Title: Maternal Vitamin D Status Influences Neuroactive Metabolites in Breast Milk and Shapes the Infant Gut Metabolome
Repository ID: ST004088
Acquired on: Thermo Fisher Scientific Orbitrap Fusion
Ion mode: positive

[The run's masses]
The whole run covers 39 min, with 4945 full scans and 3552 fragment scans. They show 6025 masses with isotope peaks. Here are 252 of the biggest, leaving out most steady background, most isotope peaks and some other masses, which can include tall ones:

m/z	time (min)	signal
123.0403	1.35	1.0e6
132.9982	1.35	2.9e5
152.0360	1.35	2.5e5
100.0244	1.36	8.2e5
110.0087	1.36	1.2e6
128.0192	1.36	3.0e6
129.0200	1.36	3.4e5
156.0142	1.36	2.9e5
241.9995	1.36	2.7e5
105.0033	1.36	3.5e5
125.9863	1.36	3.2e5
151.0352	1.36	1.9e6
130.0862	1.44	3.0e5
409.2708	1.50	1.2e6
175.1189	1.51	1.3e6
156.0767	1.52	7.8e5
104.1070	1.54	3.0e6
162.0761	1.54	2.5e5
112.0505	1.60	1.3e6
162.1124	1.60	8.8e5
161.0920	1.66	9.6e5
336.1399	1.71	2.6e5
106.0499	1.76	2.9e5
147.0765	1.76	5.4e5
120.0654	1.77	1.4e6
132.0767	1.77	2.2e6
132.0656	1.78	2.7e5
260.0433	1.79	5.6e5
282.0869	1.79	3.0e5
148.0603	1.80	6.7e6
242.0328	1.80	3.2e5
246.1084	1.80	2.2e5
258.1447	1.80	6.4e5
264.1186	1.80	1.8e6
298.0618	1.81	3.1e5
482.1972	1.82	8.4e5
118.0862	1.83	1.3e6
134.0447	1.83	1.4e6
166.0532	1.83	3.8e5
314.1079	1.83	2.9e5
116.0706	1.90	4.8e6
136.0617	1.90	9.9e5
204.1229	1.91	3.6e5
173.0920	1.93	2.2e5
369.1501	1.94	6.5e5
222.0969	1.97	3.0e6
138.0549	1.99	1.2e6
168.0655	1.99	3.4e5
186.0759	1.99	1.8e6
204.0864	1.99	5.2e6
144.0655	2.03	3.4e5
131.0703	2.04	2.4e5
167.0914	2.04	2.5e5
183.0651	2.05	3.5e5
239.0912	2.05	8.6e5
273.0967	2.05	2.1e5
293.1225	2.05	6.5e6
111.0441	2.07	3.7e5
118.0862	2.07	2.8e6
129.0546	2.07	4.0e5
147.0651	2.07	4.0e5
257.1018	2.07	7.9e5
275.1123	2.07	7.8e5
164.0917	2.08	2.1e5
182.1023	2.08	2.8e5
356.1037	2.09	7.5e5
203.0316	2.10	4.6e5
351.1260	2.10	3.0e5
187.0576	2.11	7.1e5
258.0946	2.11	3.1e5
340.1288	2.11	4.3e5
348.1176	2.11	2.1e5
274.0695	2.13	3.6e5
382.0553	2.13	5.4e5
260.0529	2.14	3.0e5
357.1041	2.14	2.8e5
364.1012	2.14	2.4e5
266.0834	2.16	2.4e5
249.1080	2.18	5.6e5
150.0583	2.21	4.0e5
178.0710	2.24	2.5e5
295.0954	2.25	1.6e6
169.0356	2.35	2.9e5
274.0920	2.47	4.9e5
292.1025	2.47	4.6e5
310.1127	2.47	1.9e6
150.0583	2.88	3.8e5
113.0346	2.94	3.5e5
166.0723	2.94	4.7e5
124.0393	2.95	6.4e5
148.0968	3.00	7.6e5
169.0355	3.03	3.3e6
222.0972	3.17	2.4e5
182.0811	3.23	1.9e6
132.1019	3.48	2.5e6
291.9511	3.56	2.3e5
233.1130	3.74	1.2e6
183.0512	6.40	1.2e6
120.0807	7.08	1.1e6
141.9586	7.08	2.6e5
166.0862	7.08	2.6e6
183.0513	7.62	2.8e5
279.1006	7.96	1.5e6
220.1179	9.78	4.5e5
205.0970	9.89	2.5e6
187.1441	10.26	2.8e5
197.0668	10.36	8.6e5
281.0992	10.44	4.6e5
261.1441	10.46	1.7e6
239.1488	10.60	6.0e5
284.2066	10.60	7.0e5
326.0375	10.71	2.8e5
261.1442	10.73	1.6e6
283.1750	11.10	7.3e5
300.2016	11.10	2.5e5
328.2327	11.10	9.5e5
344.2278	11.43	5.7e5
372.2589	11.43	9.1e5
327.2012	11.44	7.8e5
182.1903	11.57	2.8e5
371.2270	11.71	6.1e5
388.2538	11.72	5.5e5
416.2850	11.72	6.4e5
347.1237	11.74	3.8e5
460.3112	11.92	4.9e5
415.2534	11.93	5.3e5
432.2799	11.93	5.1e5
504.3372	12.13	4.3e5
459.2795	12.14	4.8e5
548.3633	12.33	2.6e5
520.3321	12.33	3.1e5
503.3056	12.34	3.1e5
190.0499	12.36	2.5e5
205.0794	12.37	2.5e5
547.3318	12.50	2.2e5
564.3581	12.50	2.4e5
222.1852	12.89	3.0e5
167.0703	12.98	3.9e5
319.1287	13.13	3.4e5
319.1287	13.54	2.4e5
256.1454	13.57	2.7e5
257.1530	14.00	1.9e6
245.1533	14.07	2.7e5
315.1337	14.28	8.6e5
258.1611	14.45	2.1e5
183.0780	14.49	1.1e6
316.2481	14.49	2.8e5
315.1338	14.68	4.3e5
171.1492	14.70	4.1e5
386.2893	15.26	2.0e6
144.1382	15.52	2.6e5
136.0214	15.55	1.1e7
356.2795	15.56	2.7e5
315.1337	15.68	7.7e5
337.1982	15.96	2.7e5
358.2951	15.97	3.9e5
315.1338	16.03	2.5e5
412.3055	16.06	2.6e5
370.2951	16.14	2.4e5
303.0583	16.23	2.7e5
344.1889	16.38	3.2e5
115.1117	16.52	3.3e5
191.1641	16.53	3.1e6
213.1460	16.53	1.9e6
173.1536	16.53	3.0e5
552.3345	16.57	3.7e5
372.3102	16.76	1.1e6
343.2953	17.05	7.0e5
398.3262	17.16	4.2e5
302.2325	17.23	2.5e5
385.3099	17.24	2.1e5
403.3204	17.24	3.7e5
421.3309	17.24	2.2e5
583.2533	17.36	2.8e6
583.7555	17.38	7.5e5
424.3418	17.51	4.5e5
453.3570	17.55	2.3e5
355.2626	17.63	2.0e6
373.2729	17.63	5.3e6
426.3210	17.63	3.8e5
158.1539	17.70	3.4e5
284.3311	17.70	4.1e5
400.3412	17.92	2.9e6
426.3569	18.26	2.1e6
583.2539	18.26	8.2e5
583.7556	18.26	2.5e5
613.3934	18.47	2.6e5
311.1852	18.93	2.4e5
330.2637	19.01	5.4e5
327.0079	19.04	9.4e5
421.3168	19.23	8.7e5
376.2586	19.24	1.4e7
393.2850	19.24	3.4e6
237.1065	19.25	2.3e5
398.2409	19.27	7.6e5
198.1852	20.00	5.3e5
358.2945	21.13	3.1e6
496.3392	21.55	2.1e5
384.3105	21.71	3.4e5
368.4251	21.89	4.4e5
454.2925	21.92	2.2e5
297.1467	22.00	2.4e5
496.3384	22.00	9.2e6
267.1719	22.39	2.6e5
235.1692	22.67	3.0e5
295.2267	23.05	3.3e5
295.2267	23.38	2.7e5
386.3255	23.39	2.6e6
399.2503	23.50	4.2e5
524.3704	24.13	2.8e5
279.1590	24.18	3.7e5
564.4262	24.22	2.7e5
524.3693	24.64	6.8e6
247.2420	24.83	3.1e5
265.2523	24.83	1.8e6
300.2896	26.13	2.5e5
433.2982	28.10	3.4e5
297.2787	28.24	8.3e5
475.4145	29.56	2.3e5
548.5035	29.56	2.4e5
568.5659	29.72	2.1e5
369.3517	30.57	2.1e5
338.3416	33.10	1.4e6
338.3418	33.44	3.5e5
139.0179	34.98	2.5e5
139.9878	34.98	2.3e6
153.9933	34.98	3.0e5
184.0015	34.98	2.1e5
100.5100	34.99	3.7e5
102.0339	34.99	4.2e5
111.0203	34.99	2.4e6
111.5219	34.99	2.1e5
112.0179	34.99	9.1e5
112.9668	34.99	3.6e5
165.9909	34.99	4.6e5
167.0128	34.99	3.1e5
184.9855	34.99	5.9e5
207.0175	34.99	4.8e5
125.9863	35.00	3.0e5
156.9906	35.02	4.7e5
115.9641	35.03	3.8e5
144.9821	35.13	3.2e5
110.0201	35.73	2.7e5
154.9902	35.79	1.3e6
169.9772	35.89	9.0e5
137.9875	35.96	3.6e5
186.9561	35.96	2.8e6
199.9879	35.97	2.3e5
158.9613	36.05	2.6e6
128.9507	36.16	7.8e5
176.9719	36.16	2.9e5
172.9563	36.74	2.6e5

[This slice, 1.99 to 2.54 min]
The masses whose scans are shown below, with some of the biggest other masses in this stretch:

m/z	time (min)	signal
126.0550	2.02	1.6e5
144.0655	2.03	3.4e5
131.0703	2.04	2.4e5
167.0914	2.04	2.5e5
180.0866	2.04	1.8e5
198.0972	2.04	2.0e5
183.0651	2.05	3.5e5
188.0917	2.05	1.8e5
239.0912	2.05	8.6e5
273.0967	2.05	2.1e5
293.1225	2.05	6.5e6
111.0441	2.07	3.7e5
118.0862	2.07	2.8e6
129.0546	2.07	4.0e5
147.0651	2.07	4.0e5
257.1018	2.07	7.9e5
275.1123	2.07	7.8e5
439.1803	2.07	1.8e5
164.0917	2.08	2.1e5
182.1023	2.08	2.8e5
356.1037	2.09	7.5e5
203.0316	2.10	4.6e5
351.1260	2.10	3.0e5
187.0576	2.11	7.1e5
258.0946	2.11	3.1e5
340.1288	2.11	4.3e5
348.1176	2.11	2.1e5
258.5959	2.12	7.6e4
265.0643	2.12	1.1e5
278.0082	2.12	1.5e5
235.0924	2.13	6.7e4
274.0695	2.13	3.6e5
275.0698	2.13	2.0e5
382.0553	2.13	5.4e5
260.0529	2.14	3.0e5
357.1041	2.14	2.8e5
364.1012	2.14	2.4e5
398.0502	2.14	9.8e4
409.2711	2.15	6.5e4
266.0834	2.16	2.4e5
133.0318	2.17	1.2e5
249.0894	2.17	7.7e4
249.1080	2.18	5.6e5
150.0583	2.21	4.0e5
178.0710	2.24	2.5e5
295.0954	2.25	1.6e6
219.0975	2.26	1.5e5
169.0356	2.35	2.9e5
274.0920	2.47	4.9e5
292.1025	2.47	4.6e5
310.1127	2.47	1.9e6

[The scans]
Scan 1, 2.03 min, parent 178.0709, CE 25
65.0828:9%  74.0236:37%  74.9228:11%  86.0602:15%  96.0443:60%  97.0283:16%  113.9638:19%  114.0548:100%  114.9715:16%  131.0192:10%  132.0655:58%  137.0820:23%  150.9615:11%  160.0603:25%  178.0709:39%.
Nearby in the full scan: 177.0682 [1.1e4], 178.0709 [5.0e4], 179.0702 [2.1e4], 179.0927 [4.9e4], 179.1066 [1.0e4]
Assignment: Composition C6H12NO5+; not identified further.
Peaks: 74.0236 C2H4NO2+; 86.0602 C4H8NO+ (loss of C2H4O4); 96.0443 C5H6NO+; 97.0283 C5H5O2+; 114.0548 C5H8NO2+ (loss of CH2O2 + H2O); 132.0655 C5H10NO3+ (loss of CH2O2); 160.0603 C6H10NO4+ (loss of H2O); 178.0709 C6H12NO5+ (precursor)

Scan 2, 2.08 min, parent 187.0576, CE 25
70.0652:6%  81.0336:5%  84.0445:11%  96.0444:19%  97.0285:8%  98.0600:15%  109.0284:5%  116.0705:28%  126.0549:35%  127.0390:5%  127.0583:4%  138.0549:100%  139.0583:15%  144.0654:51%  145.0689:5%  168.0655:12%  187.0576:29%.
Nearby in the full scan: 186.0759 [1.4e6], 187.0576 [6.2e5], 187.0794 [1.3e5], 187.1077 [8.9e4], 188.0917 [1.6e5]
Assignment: Tentative composition C6H12NaO5+. This spectrum alone may not be enough to confirm it. Some main peaks are unassigned, so the spectrum may be mixed.

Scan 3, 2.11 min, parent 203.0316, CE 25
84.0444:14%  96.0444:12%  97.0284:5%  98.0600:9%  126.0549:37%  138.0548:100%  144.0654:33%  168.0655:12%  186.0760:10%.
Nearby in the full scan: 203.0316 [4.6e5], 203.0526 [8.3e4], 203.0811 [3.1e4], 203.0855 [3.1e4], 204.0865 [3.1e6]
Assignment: Appears at about the same time as scan 2, and together they fit one molecule, C6H12O5, as [M+Na]+ there and [M+K]+ here. Without that clue: By mass alone: 126.0549 C6H8NO2+, 98.0600 C5H8NO+, 96.0444 C5H6NO+, 84.0444 C4H6NO+. Formula: undetermined. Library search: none.

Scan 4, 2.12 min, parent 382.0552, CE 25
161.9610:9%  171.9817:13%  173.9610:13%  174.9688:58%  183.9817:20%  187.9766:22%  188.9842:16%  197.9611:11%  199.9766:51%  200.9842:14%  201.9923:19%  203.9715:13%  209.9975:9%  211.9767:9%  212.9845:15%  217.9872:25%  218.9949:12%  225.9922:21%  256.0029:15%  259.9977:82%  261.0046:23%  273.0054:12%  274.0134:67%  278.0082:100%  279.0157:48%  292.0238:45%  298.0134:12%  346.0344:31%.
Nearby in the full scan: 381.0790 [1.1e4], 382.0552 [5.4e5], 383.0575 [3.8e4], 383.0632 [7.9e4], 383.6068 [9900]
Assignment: Losses from the precursor: 2 H2O to 346.0344, C6H12O6 to 201.9923. Tentative formulas, best first: C11H16N3O10S+, score 0.27. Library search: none.

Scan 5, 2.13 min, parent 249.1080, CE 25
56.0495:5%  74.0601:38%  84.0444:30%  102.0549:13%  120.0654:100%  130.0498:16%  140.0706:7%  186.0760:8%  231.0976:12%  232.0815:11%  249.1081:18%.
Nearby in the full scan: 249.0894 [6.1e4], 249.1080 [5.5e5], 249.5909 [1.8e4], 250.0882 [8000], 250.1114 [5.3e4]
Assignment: Likely gamma-glutamylthreonine, CC(O)C(NC(=O)CCC(N)C(=O)O)C(=O)O (C9H16N2O6, [M+H]+). Likely class: Carboxylic acids and derivatives.
Possible structures for C9H16N2O6 [M+H]+ (probability): 0.77 gamma-glutamylthreonine, CC(O)C(NC(=O)CCC(N)C(=O)O)C(=O)O; 0.23 something else
Peaks: 56.0495 C3H6N+; 74.0601 C3H8NO+; 84.0444 C4H6NO+; 102.0549 C4H8NO2+ from *CCC(N)C(=O)O; 120.0654 C4H10NO3+ from *NC(C(=O)O)C(C)O; 130.0498 C5H8NO3+ from *C(=O)CCC(N)C(=O)O; 140.0706 C7H10NO2+; 186.0760 C8H12NO4+ (loss of CH5NO2); 231.0976 C9H15N2O5+ (loss of H2O); 232.0815 C9H14NO6+ (loss of NH3); 249.1081 C9H17N2O6+ (precursor)

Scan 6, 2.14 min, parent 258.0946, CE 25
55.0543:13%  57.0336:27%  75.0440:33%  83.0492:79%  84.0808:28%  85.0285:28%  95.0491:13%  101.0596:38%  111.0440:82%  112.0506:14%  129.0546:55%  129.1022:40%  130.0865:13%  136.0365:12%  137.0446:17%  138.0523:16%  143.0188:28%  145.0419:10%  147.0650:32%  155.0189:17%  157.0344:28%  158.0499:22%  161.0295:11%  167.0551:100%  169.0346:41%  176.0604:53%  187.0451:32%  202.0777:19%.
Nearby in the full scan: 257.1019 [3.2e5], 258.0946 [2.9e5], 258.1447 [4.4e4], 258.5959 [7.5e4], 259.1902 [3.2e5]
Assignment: Likely multiply charged ion. Another ion of the same compound would help confirm this.

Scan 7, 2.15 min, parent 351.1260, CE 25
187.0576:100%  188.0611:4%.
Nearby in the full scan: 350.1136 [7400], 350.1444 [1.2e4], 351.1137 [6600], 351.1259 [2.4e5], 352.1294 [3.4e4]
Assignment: Elutes with scan 2, and together they fit one molecule, C6H12O5, as [M+Na]+ there and [2M+Na]+ here. That would make the ion C12H24NaO10+.
Peaks: 187.0576 C6H12NaO5+

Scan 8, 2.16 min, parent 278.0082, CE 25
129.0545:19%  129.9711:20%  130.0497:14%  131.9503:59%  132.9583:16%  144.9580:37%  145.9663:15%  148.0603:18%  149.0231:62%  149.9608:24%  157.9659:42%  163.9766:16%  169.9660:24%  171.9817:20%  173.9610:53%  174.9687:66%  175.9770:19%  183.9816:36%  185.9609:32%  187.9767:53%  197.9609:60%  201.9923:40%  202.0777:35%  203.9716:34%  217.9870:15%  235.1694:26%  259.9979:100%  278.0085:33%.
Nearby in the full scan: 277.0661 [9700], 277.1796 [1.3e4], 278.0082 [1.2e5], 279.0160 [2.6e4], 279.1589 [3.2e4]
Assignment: Likely inorganic or metal-containing ion.

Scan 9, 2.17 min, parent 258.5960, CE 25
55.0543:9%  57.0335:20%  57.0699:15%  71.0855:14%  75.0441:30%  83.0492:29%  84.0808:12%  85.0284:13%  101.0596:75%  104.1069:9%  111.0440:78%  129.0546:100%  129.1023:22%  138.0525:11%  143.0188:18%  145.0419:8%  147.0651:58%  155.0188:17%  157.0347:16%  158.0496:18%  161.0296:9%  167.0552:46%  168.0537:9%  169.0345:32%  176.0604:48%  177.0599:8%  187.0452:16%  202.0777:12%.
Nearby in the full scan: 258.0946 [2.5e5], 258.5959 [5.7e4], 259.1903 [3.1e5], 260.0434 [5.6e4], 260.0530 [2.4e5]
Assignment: By mass alone: 57.0699 C4H9+, 57.0335 C3H5O+, 55.0543 C4H7+. Formula: undetermined. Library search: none. The spectrum may be mixed.

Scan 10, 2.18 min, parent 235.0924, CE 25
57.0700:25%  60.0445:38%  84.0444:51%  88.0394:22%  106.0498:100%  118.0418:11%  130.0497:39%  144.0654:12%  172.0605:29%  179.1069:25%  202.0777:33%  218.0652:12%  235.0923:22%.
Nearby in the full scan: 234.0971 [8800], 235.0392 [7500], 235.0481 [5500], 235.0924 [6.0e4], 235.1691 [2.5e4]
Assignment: Likely NC(CCC(=O)NC(CO)C(=O)O)C(=O)O (C8H14N2O6, [M+H]+).
Possible structures for C8H14N2O6 [M+H]+ (probability): 0.74 NC(CCC(=O)NC(CO)C(=O)O)C(=O)O; 0.26 something else
Peaks: 57.0700 C4H9+; 60.0445 C2H6NO+; 84.0444 C4H6NO+; 88.0394 C3H6NO2+; 106.0498 C3H8NO3+; 130.0497 C5H8NO3+ from *C(=O)CCC(N)C(=O)O; 144.0654 C6H10NO3+ (loss of C2H5NO3); 172.0605 C7H10NO4+ (loss of CH5NO2); 218.0652 C8H12NO6+ (loss of NH3); 235.0923 C8H15N2O6+ (precursor)

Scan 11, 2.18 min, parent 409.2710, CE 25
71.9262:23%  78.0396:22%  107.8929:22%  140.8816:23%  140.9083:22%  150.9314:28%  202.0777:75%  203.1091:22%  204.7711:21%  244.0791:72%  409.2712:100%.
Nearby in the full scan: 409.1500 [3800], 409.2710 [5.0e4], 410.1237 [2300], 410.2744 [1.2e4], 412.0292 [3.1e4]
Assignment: Composition C22H42KO4+; not identified further. Another ion of the same compound would help confirm this. Some main peaks are unassigned, so the spectrum may be mixed.

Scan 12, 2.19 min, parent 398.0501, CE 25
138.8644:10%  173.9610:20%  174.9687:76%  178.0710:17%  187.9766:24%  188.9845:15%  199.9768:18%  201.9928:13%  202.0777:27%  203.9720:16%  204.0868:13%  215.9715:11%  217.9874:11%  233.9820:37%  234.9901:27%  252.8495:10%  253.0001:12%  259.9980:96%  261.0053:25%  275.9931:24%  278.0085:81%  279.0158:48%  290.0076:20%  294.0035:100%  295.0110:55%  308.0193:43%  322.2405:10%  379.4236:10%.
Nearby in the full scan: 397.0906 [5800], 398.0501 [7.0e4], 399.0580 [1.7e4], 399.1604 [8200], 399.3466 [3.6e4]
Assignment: Losses from the precursor: C6H12O6 to 217.9874. Tentative formulas, best first: C11H16N3O11S+, score 0.11. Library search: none.

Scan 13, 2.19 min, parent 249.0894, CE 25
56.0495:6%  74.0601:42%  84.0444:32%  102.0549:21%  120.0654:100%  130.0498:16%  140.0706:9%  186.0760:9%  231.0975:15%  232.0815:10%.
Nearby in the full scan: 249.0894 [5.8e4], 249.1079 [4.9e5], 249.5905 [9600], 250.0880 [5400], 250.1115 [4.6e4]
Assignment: By mass alone: 140.0706 C7H10NO2+, 130.0498 C5H8NO3+, 120.0654 C4H10NO3+, 102.0549 C4H8NO2+, 84.0444 C4H6NO+, 74.0601 C3H8NO+, 56.0495 C3H6N+. Tentative formulas, best first: C9H17N2O4S+, score 0.38. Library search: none. The spectrum may be mixed.

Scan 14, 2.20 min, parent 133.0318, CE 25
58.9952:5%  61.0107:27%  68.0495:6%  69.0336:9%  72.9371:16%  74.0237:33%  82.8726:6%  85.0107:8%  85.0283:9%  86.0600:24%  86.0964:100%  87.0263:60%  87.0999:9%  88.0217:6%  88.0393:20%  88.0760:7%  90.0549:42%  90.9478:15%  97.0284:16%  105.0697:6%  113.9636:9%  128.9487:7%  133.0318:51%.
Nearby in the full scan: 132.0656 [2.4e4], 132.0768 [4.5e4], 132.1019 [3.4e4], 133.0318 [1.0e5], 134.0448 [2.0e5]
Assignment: Losses from the precursor: CH2O2 to 87.0263. By mass alone: 85.0283 C4H5O2+, 69.0336 C4H5O+. Formula: undetermined. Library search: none.

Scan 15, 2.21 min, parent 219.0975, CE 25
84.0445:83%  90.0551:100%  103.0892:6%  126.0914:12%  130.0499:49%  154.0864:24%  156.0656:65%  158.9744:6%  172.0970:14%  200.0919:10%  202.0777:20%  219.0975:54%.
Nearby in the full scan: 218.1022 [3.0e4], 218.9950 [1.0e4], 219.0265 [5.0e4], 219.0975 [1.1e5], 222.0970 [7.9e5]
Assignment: C8H15N2O5+; most likely C8H14N2O5 as [M+H]+. No structure assigned.
Possible structures for C8H14N2O5 [M+H]+ (probability): 0.12 CC(NC(=O)CCC(N)C(=O)O)C(=O)O; 0.88 something else
Peaks: 84.0445 C4H6NO+; 90.0551 C3H8NO2+; 126.0914 C7H12NO+ (loss of CH3NO4); 130.0499 C5H8NO3+ (loss of C3H7NO2); 156.0656 C7H10NO3+ (loss of CH5NO2); 219.0975 C8H15N2O5+ (precursor)

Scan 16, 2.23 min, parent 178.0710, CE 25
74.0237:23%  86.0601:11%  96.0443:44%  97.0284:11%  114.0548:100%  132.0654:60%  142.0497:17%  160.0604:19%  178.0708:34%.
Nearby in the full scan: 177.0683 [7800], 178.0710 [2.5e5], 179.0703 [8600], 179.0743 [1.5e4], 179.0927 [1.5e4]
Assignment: Composition C6H12NO5+; not identified further.
Peaks: 74.0237 C2H4NO2+; 86.0601 C4H8NO+ (loss of C2H4O4); 96.0443 C5H6NO+; 97.0284 C5H5O2+; 114.0548 C5H8NO2+ (loss of CH2O2 + H2O); 132.0654 C5H10NO3+ (loss of CH2O2); 142.0497 C6H8NO3+ (loss of 2 H2O); 160.0604 C6H10NO4+ (loss of H2O); 178.0708 C6H12NO5+ (precursor)

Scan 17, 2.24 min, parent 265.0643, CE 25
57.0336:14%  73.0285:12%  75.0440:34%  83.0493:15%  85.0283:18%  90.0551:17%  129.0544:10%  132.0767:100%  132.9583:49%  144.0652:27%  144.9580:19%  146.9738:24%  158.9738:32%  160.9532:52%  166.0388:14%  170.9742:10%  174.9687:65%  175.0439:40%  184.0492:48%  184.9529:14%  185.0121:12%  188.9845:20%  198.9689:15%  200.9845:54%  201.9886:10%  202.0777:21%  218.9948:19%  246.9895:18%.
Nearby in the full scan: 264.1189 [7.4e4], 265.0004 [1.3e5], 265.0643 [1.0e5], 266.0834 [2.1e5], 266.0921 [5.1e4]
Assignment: By mass alone: 85.0283 C4H5O2+, 83.0493 C5H7O+, 75.0440 C3H7O2+, 73.0285 C3H5O2+, 57.0336 C3H5O+. Formula: undetermined. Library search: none. The spectrum may be mixed.

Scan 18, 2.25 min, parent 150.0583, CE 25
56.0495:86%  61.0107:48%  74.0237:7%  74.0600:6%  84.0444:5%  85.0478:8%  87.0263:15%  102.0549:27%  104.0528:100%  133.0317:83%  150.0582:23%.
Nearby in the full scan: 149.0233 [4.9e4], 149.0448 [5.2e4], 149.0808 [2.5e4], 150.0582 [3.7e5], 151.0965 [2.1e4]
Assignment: Methionine, C5H11NO2S, [M+H]+, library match (level 2). SMILES CSCCC(N)C(=O)O.
Peaks: 56.0495 C3H6N+ (loss of C2H6O2S); 61.0107 C2H5S+ (loss of C3H7NO2); 74.0237 C2H4NO2+ (loss of C3H8S); 74.0600 C3H8NO+ (loss of C2H4OS); 84.0444 C4H6NO+; 87.0263 C4H7S+ (loss of CH5NO2); 102.0549 C4H8NO2+ (loss of CH4S); 104.0528 C4H10NS+ (loss of CH2O2); 133.0317 C5H9O2S+ (loss of NH3); 150.0582 C5H12NO2S+ (precursor)

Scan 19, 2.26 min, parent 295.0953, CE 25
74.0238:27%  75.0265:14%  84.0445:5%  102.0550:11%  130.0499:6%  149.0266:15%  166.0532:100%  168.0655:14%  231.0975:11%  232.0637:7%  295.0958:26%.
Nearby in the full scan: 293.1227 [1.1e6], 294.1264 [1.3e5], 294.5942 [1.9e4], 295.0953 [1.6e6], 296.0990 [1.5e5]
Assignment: [M+H]+ of C10H18N2O6S; best candidate, uncertain: gamma-Glutamyl-methionine sulfoxide, C[S+]([O-])CCC(NC(=O)CCC(N)C(=O)O)C(=O)O.
Possible structures for C10H18N2O6S [M+H]+ (probability): 0.54 gamma-Glutamyl-methionine sulfoxide, C[S+]([O-])CCC(NC(=O)CCC(N)C(=O)O)C(=O)O; 0.04 C[S+]([O-])CCC(NC(=O)C(N)CCC(=O)O)C(=O)O; 0.42 something else
Peaks: 74.0238 C2H4NO2+; 75.0265 C3H7S+; 84.0445 C4H6NO+; 102.0550 C4H8NO2+; 130.0499 C5H8NO3+; 149.0266 C5H9O3S+; 166.0532 C5H12NO3S+; 168.0655 C8H10NO3+; 231.0975 C9H15N2O5+ (loss of CH4OS); 232.0637 C9H14NO4S+ (loss of CH5NO2); 295.0958 C10H19N2O6S+ (precursor)

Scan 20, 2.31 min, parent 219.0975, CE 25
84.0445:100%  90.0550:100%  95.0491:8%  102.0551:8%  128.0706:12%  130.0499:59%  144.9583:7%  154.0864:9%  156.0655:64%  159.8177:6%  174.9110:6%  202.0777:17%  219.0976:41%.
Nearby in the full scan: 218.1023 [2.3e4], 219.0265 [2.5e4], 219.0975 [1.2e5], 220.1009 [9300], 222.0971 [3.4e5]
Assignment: C8H14N2O5, [M+H]+: Gamma-Glutamylalanine or an isomer (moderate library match). CC(NC(=O)CCC(N)C(=O)O)C(=O)O.
Peaks: 84.0445 C4H6NO+; 90.0550 C3H8NO2+; 102.0551 C4H8NO2+; 128.0706 C6H10NO2+ (loss of C2H5NO3); 130.0499 C5H8NO3+ (loss of C3H7NO2); 156.0655 C7H10NO3+ (loss of CH5NO2); 219.0976 C8H15N2O5+ (precursor)

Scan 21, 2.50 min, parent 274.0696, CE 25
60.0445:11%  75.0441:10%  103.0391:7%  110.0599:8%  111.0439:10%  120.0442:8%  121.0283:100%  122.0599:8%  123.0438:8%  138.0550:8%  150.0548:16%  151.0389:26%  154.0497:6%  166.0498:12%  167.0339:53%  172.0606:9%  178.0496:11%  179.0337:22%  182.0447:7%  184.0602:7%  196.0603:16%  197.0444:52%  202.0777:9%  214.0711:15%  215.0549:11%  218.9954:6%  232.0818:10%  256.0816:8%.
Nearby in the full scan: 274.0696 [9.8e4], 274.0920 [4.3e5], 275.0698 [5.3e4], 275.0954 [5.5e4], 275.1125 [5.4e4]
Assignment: By mass alone: 172.0606 C7H10NO4+, 154.0497 C7H8NO3+, 138.0550 C7H8NO2+, 123.0438 C7H7O2+, 122.0599 C7H8NO+, 111.0439 C6H7O2+, 110.0599 C6H8NO+, 103.0391 C4H7O3+, 75.0441 C3H7O2+, 60.0445 C2H6NO+. Formula: undetermined. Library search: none. The spectrum may be mixed.

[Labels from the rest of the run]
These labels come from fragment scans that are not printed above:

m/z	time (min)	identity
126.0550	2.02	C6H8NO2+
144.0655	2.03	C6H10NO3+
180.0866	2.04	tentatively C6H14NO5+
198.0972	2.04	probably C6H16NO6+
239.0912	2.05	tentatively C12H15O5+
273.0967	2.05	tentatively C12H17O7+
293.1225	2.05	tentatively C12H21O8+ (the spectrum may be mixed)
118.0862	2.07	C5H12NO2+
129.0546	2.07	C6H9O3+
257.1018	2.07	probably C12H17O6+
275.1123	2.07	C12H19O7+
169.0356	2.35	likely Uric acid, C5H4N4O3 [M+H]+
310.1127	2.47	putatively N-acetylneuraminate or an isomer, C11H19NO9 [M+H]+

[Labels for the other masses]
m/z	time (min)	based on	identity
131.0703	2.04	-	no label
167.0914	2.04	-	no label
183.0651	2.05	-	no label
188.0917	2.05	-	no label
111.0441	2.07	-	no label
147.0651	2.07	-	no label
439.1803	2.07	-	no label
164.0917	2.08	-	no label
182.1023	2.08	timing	probably [M+NH4]+ of the molecule that gives 187.0576 (tentatively C6H12O5)
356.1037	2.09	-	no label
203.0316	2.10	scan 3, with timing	probably [M+K]+ of the molecule that gives 187.0576 (tentatively C6H12O5)
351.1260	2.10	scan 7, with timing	probably [2M+Na]+ of the molecule that gives 187.0576 (tentatively C6H12O5)
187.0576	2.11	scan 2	tentatively C6H12NaO5+ (the spectrum may be mixed), which with 182.1023, 203.0316 and 351.1260 fits [M+Na]+ of C6H12O5
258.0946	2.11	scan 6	probably a multiply charged ion
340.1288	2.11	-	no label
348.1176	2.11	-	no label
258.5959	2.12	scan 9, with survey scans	probably an isotope peak of 258.0946
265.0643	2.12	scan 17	no label
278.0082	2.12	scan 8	probably an inorganic or metal-containing ion
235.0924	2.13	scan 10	likely NC(CCC(=O)NC(CO)C(=O)O)C(=O)O, C8H14N2O6 [M+H]+
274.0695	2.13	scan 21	no label
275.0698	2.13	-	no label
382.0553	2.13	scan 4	no label
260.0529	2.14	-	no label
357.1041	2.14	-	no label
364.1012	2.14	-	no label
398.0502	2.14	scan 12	no label
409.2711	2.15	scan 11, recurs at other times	probably C22H42KO4+ (the spectrum may be mixed) (perhaps background, or a peak's tail)
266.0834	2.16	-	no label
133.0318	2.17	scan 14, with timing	probably [M+H-NH3]+ of the molecule that gives 150.0583 (putatively Methionine)
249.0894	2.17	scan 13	no label
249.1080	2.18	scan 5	likely gamma-glutamylthreonine, C9H16N2O6 [M+H]+
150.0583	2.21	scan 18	putatively Methionine, C5H11NO2S [M+H]+
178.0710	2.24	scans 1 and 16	C6H12NO5+
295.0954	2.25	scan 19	tentatively gamma-Glutamyl-methionine sulfoxide, C10H18N2O6S [M+H]+
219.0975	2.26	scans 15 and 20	tentatively Gamma-Glutamylalanine or an isomer, C8H14N2O5 [M+H]+
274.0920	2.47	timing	probably [M+H-2H2O]+ of the molecule that gives 310.1127 (putatively N-acetylneuraminate or an isomer)
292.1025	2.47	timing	probably [M+H-H2O]+ of the molecule that gives 310.1127 (putatively N-acetylneuraminate or an isomer)

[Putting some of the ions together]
- At 2.11 min, 4 masses probably come from one molecule, C6H12O5: 187.0576 [M+Na]+, 182.1023 [M+NH4]+, 203.0316 [M+K]+ and 351.1260 [2M+Na]+.
- At 2.21 min, 2 masses probably come from one molecule, putatively Methionine (C5H11NO2S): 150.0583 [M+H]+ and 133.0318 [M+H-NH3]+.
- At 2.47 min, 3 masses probably come from one molecule, putatively N-acetylneuraminate or an isomer (C11H19NO9): 310.1127 [M+H]+, 292.1025 [M+H-H2O]+ and 274.0920 [M+H-2H2O]+.